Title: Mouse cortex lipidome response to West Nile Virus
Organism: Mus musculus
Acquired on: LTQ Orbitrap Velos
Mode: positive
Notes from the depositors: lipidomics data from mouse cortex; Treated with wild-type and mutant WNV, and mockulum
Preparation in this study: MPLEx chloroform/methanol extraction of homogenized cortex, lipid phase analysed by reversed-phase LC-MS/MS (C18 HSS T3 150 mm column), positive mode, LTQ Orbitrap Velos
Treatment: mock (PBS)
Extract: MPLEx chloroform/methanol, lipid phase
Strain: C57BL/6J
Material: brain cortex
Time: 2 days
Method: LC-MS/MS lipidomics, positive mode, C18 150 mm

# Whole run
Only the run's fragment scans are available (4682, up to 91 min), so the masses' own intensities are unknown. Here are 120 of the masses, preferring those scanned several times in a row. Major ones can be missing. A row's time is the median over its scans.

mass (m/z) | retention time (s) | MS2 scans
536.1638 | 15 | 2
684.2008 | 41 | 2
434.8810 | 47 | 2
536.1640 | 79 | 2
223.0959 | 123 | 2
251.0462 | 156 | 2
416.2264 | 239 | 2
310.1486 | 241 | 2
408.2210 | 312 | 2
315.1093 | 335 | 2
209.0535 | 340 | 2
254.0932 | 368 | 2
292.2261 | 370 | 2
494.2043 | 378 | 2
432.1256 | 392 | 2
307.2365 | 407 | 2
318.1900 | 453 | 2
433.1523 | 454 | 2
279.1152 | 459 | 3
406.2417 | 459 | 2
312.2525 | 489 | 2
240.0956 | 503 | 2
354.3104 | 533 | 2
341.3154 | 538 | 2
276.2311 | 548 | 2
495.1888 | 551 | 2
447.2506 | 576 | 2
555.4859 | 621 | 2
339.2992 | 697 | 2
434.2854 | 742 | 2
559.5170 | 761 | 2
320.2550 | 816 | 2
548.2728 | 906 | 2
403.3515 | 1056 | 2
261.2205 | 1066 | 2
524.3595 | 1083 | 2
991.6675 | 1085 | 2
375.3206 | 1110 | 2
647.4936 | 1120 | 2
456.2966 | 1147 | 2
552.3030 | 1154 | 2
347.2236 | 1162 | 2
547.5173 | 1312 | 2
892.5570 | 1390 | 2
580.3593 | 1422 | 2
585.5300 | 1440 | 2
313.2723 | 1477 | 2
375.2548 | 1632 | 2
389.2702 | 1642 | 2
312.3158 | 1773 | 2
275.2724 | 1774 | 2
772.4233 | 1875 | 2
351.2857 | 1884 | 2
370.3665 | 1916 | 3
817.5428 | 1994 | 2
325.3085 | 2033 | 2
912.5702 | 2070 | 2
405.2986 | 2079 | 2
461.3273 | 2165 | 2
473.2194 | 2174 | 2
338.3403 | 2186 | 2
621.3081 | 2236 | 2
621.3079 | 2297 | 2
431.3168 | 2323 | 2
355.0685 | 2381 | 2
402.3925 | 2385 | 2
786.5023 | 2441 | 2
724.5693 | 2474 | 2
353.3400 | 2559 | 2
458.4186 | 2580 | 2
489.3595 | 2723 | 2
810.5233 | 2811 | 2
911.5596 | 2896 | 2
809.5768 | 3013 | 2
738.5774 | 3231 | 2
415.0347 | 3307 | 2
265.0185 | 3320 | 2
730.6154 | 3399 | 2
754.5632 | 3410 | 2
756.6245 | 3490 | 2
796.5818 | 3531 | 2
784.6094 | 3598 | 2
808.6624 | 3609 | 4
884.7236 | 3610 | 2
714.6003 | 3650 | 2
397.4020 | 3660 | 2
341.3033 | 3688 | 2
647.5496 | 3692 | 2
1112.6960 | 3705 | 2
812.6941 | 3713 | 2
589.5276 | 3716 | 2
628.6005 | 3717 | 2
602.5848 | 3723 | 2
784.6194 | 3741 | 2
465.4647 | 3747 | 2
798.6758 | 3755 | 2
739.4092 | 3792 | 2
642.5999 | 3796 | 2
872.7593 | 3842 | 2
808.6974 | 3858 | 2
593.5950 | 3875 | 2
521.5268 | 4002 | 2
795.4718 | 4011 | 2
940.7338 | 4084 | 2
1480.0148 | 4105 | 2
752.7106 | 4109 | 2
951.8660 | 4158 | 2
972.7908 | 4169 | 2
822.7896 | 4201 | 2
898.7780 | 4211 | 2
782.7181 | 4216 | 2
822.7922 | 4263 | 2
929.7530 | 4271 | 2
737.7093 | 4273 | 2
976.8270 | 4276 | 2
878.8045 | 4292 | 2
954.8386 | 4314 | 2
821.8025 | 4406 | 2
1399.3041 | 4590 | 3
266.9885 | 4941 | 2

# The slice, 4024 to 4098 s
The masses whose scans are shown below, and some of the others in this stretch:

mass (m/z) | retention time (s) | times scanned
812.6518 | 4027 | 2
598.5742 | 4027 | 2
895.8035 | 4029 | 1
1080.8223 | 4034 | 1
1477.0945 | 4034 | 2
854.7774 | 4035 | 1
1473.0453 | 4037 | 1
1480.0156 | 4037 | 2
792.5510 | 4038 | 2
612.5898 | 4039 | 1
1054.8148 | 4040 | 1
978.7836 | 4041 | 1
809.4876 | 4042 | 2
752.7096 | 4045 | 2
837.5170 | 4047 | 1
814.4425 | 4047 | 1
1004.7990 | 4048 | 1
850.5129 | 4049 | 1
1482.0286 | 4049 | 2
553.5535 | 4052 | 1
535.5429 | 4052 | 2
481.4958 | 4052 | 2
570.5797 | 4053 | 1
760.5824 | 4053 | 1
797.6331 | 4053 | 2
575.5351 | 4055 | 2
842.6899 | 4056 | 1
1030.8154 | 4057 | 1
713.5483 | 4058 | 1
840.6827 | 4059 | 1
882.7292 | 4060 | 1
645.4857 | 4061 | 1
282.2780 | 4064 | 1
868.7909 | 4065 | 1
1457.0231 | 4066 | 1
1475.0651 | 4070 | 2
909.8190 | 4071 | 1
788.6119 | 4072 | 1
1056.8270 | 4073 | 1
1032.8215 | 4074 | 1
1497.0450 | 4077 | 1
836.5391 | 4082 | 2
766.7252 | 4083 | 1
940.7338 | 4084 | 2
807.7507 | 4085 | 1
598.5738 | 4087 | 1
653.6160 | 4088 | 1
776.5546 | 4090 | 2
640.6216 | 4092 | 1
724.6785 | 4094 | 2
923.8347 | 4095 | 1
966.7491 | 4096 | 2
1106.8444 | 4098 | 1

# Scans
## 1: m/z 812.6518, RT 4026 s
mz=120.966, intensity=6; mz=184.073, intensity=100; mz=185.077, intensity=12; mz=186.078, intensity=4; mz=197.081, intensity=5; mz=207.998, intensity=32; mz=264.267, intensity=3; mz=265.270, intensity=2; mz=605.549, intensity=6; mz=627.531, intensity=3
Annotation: Formula only (level 4): ion C47H91NO7P+; adduct uncertain.
Peak formulas, by exact mass:
- 184.073 C5H15NO4P+
- 197.081 C10H13O4+
- 605.549 C39H73O4+

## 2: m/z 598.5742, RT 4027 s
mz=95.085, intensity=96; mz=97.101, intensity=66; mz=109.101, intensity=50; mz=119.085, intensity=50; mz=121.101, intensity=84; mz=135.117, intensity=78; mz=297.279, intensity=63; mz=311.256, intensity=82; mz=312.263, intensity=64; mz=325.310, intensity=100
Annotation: Best ion formula, uncertain: C37H76NO4+. (p = 0.76).
Peak formulas, by exact mass:
- 95.085 C7H11+
- 97.101 C7H13+
- 109.101 C8H13+
- 119.085 C9H11+
- 121.101 C9H13+
- 135.117 C10H15+
- 297.279 C19H37O2+
- 325.310 C21H41O2+

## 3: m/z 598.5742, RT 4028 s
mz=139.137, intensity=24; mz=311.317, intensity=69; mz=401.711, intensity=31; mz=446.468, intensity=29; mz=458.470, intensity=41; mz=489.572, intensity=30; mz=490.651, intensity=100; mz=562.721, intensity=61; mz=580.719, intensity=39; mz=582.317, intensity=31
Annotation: Best ion formula, uncertain: C37H76NO4+. This scan alone may not settle the call.

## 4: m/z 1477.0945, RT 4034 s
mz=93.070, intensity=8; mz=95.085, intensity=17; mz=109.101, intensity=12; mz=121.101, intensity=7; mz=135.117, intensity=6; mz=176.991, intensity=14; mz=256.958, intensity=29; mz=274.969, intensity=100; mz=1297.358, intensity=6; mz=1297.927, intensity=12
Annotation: Fragments with one fitting formula: 135.117 C10H15+, 121.101 C9H13+, 109.101 C8H13+, 95.085 C7H11+, 93.070 C7H9+.

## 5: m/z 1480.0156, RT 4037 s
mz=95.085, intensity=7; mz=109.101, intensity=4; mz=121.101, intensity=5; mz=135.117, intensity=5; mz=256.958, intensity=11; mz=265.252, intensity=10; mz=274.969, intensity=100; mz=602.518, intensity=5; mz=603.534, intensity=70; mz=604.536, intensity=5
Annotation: Likely formula C81H150O17P2 ([M+Na]+, ion C81H150NaO17P2+). (p = 0.74).
Peak formulas, by exact mass:
- 95.085 C7H11+
- 109.101 C8H13+
- 121.101 C9H13+
- 135.117 C10H15+
- 256.958 C3H8NaO8P2+
- 265.252 C18H33O+
- 274.969 C3H10NaO9P2+

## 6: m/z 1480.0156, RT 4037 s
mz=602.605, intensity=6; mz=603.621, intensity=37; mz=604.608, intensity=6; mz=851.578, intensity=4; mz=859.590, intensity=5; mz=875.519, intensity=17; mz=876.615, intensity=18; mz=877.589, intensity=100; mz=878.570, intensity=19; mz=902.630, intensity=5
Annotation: Best ion formula, uncertain: C81H150NaO17P2+. This scan alone may not settle the call. Much of the strong signal is not assigned to this ion.

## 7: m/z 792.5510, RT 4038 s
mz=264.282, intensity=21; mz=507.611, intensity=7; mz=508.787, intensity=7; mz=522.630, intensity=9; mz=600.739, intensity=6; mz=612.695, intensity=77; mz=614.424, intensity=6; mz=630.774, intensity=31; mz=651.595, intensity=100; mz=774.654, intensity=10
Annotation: Best ion formula, uncertain: C45H79NO8P+.

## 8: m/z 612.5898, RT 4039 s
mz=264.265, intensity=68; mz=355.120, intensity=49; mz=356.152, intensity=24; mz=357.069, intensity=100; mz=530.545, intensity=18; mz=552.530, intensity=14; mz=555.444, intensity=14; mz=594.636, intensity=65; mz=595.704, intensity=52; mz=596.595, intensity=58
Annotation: Best ion formula, uncertain: C38H78NO4+.

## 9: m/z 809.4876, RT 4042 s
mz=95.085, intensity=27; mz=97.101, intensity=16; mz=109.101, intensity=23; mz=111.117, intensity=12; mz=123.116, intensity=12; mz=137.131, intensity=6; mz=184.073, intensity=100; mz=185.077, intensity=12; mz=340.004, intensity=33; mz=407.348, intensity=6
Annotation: Fragments with one fitting formula: 123.116 C9H15+, 111.117 C8H15+, 109.101 C8H13+, 97.101 C7H13+, 95.085 C7H11+.

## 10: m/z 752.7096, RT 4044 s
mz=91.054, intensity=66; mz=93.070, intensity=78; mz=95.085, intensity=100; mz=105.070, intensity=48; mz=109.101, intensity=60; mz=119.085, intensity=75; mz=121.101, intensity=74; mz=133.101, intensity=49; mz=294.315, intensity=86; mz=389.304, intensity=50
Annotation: Best ion formula, uncertain: C47H94NO5+. This scan alone may not settle the call. (p = 0.84).
Peak formulas, by exact mass:
- 91.054 C7H7+
- 93.070 C7H9+
- 95.085 C7H11+
- 105.070 C8H9+
- 109.101 C8H13+
- 119.085 C9H11+
- 121.101 C9H13+
- 133.101 C10H13+
- 294.315 C20H40N+
- 389.304 C25H41O3+

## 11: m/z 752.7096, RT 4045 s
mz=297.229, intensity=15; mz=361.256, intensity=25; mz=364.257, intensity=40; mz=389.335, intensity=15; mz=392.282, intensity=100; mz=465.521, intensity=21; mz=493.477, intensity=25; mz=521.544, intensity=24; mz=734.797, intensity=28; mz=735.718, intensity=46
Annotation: Best ion formula, uncertain: C47H94NO5+. This scan alone may not settle the call. Much of the strong signal is not assigned to this ion.

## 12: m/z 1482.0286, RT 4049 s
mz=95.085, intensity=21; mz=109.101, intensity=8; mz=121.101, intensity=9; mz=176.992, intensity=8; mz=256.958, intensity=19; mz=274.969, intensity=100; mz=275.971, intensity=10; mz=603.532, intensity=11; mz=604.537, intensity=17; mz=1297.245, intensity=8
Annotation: Best ion formula, uncertain: C81H150NaO17P2+. What was isolated is the M+2 isotope of that ion. (p = 0.75)

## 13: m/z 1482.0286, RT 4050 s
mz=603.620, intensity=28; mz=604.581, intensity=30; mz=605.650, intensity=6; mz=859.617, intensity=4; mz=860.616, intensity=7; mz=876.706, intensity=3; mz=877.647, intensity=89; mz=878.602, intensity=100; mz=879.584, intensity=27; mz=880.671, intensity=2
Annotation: Best ion formula, uncertain: C81H150NaO17P2+. What was isolated is the M+2 isotope of that ion.

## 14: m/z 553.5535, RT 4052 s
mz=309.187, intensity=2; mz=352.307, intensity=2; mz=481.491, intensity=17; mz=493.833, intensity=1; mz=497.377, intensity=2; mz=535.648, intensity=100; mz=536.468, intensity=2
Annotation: Best ion formula, uncertain: C36H73O3+. This scan alone may not settle the call.

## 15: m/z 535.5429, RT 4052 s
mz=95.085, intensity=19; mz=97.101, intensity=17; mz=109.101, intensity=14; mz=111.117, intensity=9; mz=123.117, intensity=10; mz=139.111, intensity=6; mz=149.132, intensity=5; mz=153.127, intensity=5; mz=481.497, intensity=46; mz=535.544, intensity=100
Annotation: Best ion formula, uncertain: C36H71O2+. This ion alone may not settle the call. (p = 0.68).
Peak formulas, by exact mass:
- 95.085 C7H11+
- 97.101 C7H13+
- 109.101 C8H13+
- 111.117 C8H15+
- 123.117 C9H15+
- 139.111 C9H15O+
- 149.132 C11H17+
- 153.127 C10H17O+
- 481.497 C32H65O2+
- 535.544 precursor

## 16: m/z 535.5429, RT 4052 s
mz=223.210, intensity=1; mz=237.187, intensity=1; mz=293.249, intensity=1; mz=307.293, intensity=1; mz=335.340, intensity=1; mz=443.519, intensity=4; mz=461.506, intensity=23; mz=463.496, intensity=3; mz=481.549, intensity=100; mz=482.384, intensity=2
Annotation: Best ion formula, uncertain: C36H71O2+. This ion alone may not settle the call. Much of the strong signal is not assigned to this ion.

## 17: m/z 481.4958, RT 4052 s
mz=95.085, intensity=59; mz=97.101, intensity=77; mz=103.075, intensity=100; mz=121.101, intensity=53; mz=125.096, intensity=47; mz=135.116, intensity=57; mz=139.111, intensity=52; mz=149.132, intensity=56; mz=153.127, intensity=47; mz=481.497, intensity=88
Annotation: Best ion formula, uncertain: C32H65O2+. (p = 0.81). Class: Fatty Acyls.
Peak formulas, by exact mass:
- 95.085 C7H11+
- 97.101 C7H13+
- 103.075 C5H11O2+
- 121.101 C9H13+
- 125.096 C8H13O+
- 135.116 C10H15+
- 139.111 C9H15O+
- 149.132 C11H17+
- 153.127 C10H17O+
- 481.497 precursor

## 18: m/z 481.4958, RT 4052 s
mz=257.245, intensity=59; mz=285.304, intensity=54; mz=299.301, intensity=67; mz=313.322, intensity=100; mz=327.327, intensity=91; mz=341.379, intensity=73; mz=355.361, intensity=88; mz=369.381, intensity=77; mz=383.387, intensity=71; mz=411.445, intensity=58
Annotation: Best ion formula, uncertain: C32H65O2+. This scan alone may not settle the call. Much of the strong signal is not assigned to this ion.

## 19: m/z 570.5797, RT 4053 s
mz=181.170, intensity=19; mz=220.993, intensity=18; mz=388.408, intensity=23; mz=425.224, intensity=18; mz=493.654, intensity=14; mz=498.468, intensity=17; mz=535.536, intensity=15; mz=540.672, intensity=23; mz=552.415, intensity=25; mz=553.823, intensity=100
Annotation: Best ion formula, uncertain: C36H76NO3+. This scan alone may not settle the call.

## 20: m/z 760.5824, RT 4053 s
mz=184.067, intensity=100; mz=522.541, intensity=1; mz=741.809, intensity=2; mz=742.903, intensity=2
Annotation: Best ion formula, uncertain: C42H83NO8P+. This scan alone may not settle the call. Much of the strong signal is not assigned to this ion.

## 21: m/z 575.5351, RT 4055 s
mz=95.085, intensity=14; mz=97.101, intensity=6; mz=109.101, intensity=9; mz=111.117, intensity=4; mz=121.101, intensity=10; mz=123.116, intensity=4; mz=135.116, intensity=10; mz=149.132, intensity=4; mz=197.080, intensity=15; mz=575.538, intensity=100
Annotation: Best ion formula, uncertain: C36H72NaO3+. This ion alone may not settle the call. (p = 0.84).
Peak formulas, by exact mass:
- 95.085 C7H11+
- 97.101 C7H13+
- 109.101 C8H13+
- 111.117 C8H15+
- 121.101 C9H13+
- 123.116 C9H15+
- 135.116 C10H15+
- 149.132 C11H17+
- 575.538 precursor

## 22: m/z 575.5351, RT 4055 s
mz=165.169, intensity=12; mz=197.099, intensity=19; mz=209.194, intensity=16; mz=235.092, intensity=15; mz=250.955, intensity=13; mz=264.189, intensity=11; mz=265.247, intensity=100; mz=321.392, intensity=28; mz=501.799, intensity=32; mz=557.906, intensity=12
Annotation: Best ion formula, uncertain: C36H72NaO3+. This ion alone may not settle the call.

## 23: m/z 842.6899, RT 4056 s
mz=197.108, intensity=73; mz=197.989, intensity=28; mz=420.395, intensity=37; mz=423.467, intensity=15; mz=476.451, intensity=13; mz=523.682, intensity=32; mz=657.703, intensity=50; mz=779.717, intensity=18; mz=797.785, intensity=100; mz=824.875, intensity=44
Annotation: Best ion formula, uncertain: C49H95NO7P+. What was isolated is the M+2 isotope of that ion.

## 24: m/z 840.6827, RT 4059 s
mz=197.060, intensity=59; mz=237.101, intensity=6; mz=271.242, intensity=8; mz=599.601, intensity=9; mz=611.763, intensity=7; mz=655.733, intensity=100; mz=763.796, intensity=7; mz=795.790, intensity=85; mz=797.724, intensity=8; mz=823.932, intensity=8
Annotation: Best ion formula, uncertain: C49H95NO7P+. This scan alone may not settle the call.

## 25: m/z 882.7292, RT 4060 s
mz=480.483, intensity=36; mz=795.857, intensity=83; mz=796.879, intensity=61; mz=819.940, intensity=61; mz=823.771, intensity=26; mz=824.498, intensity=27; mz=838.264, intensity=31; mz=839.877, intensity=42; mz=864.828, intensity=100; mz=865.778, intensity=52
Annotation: Composition C59H96NO4+; not identified further. This scan alone may not settle the call.

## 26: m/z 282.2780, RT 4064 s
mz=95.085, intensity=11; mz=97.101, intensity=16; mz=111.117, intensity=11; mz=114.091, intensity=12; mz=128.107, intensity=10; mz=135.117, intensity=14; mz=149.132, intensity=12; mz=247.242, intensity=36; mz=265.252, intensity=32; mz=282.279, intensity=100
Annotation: A weak lead: FA 18:1 amide, C18H35NO, [M+H]+. (p = 0.53).
Peak formulas, by exact mass:
- 95.085 C7H11+
- 97.101 C7H13+
- 111.117 C8H15+
- 114.091 C6H12NO+
- 128.107 C7H14NO+
- 135.117 C10H15+
- 149.132 C11H17+
- 247.242 C18H31+
- 265.252 C18H33O+
- 282.279 precursor

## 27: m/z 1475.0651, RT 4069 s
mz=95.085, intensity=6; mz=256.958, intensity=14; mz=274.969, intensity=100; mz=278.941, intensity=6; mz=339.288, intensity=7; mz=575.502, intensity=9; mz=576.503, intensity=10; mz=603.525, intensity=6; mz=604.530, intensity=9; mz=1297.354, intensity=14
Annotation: Best ion formula, uncertain: C81H154NO17P2+. (p = 0.58).
Peak formulas, by exact mass:
- 95.085 C7H11+
- 339.288 C21H39O3+

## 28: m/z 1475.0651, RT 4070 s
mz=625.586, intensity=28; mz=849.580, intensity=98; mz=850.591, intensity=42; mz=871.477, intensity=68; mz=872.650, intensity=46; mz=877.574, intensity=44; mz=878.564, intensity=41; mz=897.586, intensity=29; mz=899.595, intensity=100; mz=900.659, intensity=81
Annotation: Best ion formula, uncertain: C81H154NO17P2+. This scan alone may not settle the call. Much of the strong signal is not assigned to this ion.

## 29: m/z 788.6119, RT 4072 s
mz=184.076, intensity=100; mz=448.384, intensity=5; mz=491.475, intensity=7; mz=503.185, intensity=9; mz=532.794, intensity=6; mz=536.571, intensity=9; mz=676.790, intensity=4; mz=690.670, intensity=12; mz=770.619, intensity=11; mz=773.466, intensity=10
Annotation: Composition C44H87NO8P+; not identified further.

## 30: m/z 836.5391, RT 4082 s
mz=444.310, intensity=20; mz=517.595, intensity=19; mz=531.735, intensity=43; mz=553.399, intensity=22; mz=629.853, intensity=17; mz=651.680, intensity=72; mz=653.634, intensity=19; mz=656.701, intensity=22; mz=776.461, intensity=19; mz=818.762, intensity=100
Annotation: Composition C46H79NO10P+; not identified further. This scan alone may not settle the call.

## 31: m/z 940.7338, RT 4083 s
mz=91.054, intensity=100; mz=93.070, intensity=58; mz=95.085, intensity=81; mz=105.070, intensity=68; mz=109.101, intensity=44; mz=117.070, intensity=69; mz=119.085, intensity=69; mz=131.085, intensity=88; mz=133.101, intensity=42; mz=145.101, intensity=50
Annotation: Likely formula C61H94O6 ([M+NH4]+, ion C61H98NO6+). (p = 0.99). Class: Glycerolipids.
Peak formulas, by exact mass:
- 91.054 C7H7+
- 93.070 C7H9+
- 95.085 C7H11+
- 105.070 C8H9+
- 109.101 C8H13+
- 117.070 C9H9+
- 119.085 C9H11+
- 131.085 C10H11+
- 133.101 C10H13+
- 145.101 C11H13+

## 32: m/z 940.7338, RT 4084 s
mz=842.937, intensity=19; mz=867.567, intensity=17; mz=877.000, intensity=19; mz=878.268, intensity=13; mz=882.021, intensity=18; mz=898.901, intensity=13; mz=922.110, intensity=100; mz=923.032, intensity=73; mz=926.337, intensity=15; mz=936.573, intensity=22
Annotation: Best ion formula, uncertain: C61H98NO6+.

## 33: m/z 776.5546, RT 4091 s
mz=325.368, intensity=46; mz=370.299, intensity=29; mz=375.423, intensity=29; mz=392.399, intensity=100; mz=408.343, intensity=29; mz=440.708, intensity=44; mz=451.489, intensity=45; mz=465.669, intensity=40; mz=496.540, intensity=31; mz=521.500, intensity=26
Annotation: Composition C45H79NO7P+; not identified further. This scan alone may not settle the call.

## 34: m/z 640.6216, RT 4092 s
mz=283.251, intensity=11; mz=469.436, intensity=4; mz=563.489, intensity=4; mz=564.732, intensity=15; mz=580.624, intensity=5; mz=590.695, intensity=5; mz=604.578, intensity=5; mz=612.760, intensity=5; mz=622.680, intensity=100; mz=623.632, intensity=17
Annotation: Best ion formula, uncertain: C40H82NO4+. This scan alone may not settle the call. Much of the strong signal is not assigned to this ion.

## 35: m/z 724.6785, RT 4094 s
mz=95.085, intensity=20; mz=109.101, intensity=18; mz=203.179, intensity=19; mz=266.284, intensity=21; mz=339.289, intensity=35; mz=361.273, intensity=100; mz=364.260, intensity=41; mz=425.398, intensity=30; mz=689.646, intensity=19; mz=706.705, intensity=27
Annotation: Best ion formula, uncertain: C45H90NO5+. This scan alone may not settle the call. (p = 0.72).
Peak formulas, by exact mass:
- 95.085 C7H11+
- 109.101 C8H13+
- 203.179 C15H23+
- 266.284 C18H36N+
- 339.289 C21H39O3+
- 361.273 C23H37O3+
- 425.398 C27H53O3+

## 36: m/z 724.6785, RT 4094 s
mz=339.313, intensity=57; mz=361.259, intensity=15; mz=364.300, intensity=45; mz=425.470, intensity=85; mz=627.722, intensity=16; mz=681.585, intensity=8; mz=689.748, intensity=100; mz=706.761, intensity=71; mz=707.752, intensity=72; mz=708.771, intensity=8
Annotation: Best ion formula, uncertain: C45H90NO5+. Much of the strong signal is not assigned to this ion.

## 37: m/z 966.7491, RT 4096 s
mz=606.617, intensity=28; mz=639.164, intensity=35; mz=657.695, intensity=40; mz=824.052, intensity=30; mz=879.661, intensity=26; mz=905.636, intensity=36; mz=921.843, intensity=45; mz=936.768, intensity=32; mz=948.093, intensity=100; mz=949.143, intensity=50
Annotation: Composition C63H100NO6+; not identified further. This scan alone may not settle the call.

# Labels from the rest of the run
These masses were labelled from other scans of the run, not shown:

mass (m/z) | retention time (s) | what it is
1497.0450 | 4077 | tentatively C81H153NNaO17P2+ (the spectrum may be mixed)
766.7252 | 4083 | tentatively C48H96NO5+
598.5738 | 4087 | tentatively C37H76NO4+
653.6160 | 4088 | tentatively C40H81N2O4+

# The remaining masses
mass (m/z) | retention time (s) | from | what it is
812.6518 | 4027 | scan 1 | C47H91NO7P+
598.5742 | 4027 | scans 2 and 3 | tentatively C37H76NO4+
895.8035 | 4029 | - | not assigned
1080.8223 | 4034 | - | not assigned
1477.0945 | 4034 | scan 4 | not assigned
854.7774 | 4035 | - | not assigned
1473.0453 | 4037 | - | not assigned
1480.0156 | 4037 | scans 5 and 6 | probably C81H150O17P2 [M+Na]+
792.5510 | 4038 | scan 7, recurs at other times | tentatively C45H79NO8P+ (perhaps background, or a peak's tail)
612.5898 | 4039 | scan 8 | tentatively C38H78NO4+
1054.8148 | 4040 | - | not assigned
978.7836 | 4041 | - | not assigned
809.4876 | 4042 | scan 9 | not assigned
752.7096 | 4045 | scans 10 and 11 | tentatively C47H94NO5+
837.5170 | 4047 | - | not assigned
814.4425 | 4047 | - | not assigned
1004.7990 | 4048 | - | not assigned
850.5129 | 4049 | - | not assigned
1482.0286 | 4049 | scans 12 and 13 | perhaps an isotope peak of C81H150NaO17P2+
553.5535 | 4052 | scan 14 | tentatively C36H73O3+
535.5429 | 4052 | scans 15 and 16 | tentatively C36H71O2+
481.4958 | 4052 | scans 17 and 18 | tentatively C32H65O2+
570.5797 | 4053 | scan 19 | tentatively C36H76NO3+
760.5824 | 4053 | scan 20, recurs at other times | tentatively C42H83NO8P+ (the spectrum may be mixed) (perhaps background, or a peak's tail)
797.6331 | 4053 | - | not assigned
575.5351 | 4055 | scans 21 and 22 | tentatively C36H72NaO3+
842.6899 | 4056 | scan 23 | perhaps an isotope peak of C49H95NO7P+
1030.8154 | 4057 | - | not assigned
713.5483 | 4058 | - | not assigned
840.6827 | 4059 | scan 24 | tentatively C49H95NO7P+
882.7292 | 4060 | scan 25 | probably C59H96NO4+
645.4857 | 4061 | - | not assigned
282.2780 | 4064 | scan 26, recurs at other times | tentatively FA 18:1 amide, C18H35NO [M+H]+, usually a lab contaminant (perhaps background, or a peak's tail)
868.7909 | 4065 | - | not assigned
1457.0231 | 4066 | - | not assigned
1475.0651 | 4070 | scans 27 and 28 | tentatively C81H154NO17P2+
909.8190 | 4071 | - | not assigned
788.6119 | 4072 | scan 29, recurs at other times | probably C44H87NO8P+ (perhaps background, or a peak's tail)
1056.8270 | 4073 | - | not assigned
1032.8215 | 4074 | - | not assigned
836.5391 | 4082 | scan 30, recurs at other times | probably C46H79NO10P+ (perhaps background, or a peak's tail)
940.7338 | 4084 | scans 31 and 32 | probably C61H94O6 [M+NH4]+
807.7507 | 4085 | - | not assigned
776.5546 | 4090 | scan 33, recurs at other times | probably C45H79NO7P+ (perhaps background, or a peak's tail)
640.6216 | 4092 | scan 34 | tentatively C40H82NO4+ (the spectrum may be mixed)
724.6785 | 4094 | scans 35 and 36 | tentatively C45H90NO5+
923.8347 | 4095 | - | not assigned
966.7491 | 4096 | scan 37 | probably C63H100NO6+
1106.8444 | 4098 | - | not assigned